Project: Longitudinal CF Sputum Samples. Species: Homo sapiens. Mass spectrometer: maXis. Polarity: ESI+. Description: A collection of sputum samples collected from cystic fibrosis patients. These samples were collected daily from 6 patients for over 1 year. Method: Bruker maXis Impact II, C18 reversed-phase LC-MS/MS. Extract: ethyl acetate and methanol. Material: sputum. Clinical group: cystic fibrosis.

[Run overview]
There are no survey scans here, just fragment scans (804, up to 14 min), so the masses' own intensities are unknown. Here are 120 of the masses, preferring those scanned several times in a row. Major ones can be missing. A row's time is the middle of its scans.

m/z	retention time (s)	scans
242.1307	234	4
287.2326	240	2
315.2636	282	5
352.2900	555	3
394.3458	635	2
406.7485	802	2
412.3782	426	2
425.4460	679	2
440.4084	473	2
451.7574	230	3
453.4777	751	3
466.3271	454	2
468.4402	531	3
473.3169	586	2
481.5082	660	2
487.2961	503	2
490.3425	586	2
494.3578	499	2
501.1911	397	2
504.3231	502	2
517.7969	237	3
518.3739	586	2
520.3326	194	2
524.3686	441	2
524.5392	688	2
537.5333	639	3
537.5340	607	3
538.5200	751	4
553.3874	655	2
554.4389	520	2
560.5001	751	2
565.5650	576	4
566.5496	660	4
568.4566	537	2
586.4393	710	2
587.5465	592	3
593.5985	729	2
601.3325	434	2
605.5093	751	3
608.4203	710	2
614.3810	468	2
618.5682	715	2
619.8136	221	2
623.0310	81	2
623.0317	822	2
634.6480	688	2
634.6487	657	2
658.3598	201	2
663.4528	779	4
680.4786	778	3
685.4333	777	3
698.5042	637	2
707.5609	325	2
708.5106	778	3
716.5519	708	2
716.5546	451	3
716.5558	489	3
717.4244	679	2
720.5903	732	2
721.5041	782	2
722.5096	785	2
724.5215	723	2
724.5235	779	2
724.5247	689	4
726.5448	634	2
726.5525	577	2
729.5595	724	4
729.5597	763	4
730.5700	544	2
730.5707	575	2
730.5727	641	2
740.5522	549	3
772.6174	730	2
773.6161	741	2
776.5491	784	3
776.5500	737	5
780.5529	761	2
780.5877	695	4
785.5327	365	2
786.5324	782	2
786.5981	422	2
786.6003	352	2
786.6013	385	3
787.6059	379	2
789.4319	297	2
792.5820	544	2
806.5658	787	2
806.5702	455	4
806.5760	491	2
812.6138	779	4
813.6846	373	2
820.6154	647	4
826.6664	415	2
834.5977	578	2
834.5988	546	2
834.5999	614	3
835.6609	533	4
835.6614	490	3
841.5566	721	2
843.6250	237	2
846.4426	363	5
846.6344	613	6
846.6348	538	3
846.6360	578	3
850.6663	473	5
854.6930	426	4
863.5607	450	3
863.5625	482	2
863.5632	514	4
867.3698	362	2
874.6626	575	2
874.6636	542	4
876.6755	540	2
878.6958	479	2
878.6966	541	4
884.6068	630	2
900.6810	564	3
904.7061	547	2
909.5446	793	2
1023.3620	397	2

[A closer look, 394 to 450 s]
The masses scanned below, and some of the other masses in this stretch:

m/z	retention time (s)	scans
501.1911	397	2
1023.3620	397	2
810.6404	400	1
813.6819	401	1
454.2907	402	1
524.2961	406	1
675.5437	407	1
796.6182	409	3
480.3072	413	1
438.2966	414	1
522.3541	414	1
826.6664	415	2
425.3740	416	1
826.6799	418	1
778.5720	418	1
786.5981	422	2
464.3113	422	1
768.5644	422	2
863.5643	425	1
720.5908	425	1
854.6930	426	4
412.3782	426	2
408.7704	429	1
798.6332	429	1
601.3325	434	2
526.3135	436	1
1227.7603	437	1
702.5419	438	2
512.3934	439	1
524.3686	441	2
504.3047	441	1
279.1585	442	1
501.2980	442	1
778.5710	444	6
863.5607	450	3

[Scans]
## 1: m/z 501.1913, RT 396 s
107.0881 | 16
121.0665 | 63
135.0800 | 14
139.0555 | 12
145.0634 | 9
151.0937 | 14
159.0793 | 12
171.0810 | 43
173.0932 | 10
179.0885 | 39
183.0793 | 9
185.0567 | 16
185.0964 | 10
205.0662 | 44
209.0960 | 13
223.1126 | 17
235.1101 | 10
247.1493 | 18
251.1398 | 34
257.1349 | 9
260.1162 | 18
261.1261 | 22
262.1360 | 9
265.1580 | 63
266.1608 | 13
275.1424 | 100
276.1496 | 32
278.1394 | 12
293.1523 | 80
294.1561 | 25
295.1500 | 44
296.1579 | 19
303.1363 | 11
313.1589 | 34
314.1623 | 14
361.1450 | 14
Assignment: Level 2: Fluticasone propionate | C25H31F3O5S | [M+H]+ | CCC(=O)OC1(C(=O)SCF)C(C)CC2C3CC(F)C4=CC(=O)C=CC4(C)C3(F)C(O)CC21C.
Peak assignments:
  303.1363 C19H18F3+
  293.1523 C18H20F3+
  275.1424 C20H19O+
  265.1580 C19H21O+
  209.0960 C15H13O+
  185.0964 C13H13O+
  185.0567 C10H8F3+
  171.0810 C12H11O+
  151.0937 C7H13F2O+
  135.0800 C9H11O+
  121.0665 C5H10FO2+

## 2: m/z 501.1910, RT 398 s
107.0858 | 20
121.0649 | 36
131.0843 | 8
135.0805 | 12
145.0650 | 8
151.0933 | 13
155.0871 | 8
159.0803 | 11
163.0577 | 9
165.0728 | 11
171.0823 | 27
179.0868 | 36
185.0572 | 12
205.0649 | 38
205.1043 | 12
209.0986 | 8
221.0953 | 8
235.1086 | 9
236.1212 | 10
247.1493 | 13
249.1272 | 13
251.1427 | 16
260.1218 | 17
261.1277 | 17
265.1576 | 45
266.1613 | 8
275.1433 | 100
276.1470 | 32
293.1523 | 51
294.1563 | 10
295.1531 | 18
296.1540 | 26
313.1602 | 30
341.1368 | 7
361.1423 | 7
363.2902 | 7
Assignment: [M+H]+ of C25H31F3O5S; best candidate, uncertain: Fluticasone propionate, CCC(=O)OC1(C(=O)SCF)C(C)CC2C3CC(F)C4=CC(=O)C=CC4(C)C3(F)C(O)CC21C.
Peak assignments:
  341.1368 C18H20F3O3+
  293.1523 C18H20F3+
  251.1427 C18H19O+
  249.1272 C18H17O+
  205.0649 C15H9O+
  185.0572 C10H8F3+
  159.0803 C11H11O+
  145.0650 C10H9O+
  135.0805 C9H11O+
  121.0649 C8H9O+
  107.0858 C8H11+
Chance of each structure for C25H31F3O5S [M+H]+:
  Fluticasone propionate, CCC(=O)OC1(C(=O)SCF)C(C)CC2C3CC(F)C4=CC(=O)C=CC4(C)C3(F)C(O)CC21C, p=0.65
  other, p=0.35

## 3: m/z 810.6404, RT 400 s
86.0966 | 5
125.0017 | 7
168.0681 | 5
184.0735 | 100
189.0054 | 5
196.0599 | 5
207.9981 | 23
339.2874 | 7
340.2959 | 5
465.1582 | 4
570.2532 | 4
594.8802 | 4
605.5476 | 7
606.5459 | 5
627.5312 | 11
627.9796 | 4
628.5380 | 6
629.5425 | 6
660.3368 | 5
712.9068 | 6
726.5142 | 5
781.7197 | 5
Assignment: Precursor ion composition C47H89NO7P+; no structure assigned.
Peak assignments:
  606.5459 C38H72NO4+
  196.0599 C9H10NO4+
  86.0966 C5H12N+

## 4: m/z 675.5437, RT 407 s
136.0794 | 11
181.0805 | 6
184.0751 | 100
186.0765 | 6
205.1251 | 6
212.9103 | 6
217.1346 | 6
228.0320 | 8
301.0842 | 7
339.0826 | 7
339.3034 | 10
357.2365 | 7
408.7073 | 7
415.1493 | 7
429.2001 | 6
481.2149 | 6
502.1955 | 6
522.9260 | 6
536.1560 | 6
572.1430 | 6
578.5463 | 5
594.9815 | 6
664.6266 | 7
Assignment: SM 32:1;O2, C37H75N2O6P, [M+H]+; sphingomyelin by its class-specific fragments. Sum composition; the individual chains are not resolved.
Peak assignments:
  339.3034 C20H39N2O2+

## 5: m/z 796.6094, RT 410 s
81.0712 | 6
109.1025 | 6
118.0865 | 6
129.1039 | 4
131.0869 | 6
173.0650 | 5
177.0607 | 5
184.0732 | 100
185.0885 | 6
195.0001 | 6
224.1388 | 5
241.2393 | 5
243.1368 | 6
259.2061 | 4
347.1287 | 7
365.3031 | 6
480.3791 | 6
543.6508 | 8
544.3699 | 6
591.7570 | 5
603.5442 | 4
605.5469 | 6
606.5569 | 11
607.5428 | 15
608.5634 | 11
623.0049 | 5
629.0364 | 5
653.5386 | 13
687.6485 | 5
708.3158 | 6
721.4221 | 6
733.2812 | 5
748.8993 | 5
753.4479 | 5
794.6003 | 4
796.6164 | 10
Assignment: Small ions: 131.0869 C10H11+, 118.0865 C5H12NO2+, 109.1025 C8H13+, 81.0712 C6H9+. No confident formula. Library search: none.

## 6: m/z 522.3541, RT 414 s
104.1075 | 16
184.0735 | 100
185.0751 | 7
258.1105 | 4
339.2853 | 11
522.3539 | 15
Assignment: Level 3: LPC 18:1 | C26H52NO7P | [M+H]+.
Peak assignments:
  522.3539 precursor
  258.1105 C8H21NO6P+
  104.1075 C5H14NO+

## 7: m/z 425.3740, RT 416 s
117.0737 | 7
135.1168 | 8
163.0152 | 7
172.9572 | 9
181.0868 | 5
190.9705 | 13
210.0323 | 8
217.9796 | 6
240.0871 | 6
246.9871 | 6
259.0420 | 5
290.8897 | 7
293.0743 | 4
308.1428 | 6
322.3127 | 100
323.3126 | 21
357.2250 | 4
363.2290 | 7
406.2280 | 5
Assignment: [M+H]+ of C25H48N2O3; a weak lead is CCCCCCCCC=CCCCCCCCC(=O)NCCC[N+](C)(C)CC(=O)[O-] or something close to it.
Peak assignments:
  322.3127 C21H40NO+
  181.0868 C10H13O3+
  135.1168 C10H15+

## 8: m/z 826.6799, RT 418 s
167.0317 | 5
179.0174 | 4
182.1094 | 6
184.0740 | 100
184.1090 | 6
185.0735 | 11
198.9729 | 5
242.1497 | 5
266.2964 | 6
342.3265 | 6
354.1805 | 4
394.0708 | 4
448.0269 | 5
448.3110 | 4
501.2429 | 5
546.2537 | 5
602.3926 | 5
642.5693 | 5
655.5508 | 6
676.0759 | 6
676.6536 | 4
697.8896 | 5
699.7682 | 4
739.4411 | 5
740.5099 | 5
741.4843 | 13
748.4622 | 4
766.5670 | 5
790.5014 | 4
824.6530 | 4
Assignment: Tentatively the lipid SM 42:4;O2 (C47H89N2O6P, [M+NH4]+).
Peak assignments:
  242.1497 C11H20N3O3+
  184.1090 C8H14N3O2+

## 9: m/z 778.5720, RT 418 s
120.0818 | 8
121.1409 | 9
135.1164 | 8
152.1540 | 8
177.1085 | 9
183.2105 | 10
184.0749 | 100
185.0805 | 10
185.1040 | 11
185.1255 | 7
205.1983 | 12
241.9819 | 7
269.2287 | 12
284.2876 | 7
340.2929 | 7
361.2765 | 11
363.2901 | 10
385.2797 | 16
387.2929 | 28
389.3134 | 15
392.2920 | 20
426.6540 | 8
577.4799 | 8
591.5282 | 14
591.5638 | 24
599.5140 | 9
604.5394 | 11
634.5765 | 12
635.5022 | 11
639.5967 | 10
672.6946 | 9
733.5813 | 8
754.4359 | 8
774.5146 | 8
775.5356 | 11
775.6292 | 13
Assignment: Best ion formula, uncertain: C45H81NO7P+. Likely class: Glycerophospholipids.
Peak assignments:
  634.5765 C40H76NO4+
  577.4799 C36H66O3P+
  392.2920 C20H43NO4P+
  385.2797 C28H35N+•
  363.2901 C23H39O3+
  361.2765 C23H37O3+
  269.2287 C20H29+
  183.2105 C13H27+
  135.1164 C10H15+
  120.0818 C8H10N+

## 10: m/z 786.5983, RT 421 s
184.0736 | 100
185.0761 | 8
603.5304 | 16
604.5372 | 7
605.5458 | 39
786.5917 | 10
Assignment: Level 3: PC 36:2 | C44H84NO8P | [M+H]+. Only the total of carbons and double bonds is known.

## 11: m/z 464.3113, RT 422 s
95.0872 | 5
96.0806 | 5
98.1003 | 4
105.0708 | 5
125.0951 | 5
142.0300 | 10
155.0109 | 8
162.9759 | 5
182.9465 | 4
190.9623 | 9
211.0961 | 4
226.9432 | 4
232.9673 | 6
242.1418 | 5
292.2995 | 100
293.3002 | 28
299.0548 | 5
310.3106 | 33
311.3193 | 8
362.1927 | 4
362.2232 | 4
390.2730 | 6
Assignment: C23H47NO6P+; most likely C23H46NO6P as [M+H]+. No structure assigned. Likely class: Glycerophospholipids.
Peak assignments:
  310.3106 C20H40NO+
  292.2995 C20H38N+
  155.0109 C3H8O5P+
  105.0708 C8H9+
  96.0806 C6H10N+
Chance of each structure for C23H46NO6P [M+H]+:
  CCCCCC=CCC=CCCCCCCCCNCCOP(=O)(O)OCC(O)CO (in silico), p=0.14
  other, p=0.86

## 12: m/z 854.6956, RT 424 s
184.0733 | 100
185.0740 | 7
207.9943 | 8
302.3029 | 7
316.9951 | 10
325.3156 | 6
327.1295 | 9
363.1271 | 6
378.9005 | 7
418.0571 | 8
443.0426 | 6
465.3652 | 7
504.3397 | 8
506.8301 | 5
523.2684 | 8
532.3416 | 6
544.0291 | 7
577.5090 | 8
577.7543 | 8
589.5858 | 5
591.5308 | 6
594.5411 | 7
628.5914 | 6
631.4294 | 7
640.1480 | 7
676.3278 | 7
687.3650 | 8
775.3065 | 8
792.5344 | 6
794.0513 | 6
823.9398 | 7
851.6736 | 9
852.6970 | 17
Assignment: ether phosphatidylcholine; PC O-42:3; C50H96NO7P; [M+H]+.
Peak assignments:
  532.3416 C27H51NO7P+

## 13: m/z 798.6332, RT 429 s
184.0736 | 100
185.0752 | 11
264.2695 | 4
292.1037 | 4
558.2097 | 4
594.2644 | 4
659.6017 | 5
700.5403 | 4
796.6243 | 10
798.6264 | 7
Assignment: Level 3: PC O-38:3 | C46H88NO7P | [M+H]+.
Peak assignments:
  659.6017 C43H79O4+
  264.2695 C18H34N+

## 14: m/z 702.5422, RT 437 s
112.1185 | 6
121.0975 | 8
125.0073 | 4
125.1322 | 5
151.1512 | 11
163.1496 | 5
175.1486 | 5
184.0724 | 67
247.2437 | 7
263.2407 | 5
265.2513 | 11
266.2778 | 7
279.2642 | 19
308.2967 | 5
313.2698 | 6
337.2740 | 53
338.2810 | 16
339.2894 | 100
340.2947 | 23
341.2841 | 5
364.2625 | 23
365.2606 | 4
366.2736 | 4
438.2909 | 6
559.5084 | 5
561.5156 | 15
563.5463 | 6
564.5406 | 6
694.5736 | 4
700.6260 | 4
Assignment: Ion formula C39H77NO7P+; adduct and structure open.
Peak assignments:
  559.5084 C37H67O3+
  341.2841 C24H37O+
  339.2894 C21H39O3+
  338.2810 C17H41NO3P+
  337.2740 C21H37O3+
  308.2967 C20H38NO+
  247.2437 C18H31+
  175.1486 C13H19+
  163.1496 C12H19+
  125.1322 C9H17+

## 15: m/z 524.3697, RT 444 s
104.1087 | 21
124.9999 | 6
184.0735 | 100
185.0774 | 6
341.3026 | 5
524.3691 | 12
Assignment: Lipid: LPC 18:0 (C26H54NO7P, [M+H]+).
Peak assignments:
  524.3691 precursor
  124.9999 C2H6O4P+

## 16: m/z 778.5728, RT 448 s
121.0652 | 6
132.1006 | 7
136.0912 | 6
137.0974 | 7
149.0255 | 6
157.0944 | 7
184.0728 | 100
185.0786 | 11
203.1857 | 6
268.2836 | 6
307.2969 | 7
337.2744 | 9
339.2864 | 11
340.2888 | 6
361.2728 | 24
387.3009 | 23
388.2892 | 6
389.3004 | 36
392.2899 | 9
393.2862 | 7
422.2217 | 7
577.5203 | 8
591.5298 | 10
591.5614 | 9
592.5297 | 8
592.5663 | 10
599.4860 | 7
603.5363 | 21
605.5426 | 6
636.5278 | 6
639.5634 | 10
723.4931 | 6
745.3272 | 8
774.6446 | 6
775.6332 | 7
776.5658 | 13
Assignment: Best ion formula, uncertain: C45H81NO7P+. Likely class: Glycerophospholipids.
Peak assignments:
  603.5363 C39H71O4+
  592.5663 C38H74NO3+
  592.5297 C37H70NO4+
  577.5203 C37H69O4+
  361.2728 C23H37O3+
  337.2744 C21H37O3+
  137.0974 C9H13O+
  121.0652 C8H9O+

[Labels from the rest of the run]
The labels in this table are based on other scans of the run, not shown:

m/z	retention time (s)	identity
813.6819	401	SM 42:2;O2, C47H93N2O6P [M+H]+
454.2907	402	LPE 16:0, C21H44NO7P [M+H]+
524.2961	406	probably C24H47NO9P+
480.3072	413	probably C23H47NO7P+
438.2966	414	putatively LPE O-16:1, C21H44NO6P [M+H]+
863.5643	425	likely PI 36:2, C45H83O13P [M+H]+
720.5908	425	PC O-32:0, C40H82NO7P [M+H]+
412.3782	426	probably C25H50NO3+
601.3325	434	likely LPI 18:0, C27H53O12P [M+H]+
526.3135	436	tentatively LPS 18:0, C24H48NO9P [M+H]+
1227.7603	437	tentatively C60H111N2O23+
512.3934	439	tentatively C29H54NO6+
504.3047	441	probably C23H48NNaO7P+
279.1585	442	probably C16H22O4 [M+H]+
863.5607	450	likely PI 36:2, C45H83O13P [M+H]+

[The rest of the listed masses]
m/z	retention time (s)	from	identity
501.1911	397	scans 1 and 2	putatively Fluticasone propionate, C25H31F3O5S [M+H]+
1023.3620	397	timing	probably [2M+Na]+ of the molecule that gives 501.1911 (putatively Fluticasone propionate)
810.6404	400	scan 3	C47H89NO7P+
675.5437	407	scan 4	SM 32:1;O2, C37H75N2O6P [M+H]+
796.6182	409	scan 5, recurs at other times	unassigned (perhaps background, or a peak's tail)
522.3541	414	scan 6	LPC 18:1, C26H52NO7P [M+H]+
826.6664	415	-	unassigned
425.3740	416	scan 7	tentatively CCCCCCCCC=CCCCCCCCC(=O)NCCC[N+](C)(C)CC(=O)[O-] or an isomer, C25H48N2O3 [M+H]+, usually a lab contaminant
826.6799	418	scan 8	tentatively SM 42:4;O2, C47H89N2O6P [M+NH4]+
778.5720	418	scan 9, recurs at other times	tentatively C45H81NO7P+ (perhaps background, or a peak's tail)
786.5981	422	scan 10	PC 36:2, C44H84NO8P [M+H]+
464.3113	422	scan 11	probably C23H46NO6P [M+H]+
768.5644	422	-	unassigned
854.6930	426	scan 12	PC O-42:3, C50H96NO7P [M+H]+
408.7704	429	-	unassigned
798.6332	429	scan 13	PC O-38:3, C46H88NO7P [M+H]+
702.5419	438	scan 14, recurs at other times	C39H77NO7P+ (perhaps background, or a peak's tail)
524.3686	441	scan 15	LPC 18:0, C26H54NO7P [M+H]+
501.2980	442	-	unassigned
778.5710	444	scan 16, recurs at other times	tentatively C45H81NO7P+ (perhaps background, or a peak's tail)

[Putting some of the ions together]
- At 397 s, 2 masses probably come from one molecule, putatively Fluticasone propionate (C25H31F3O5S): 501.1911 [M+H]+ and 1023.3620 [2M+Na]+.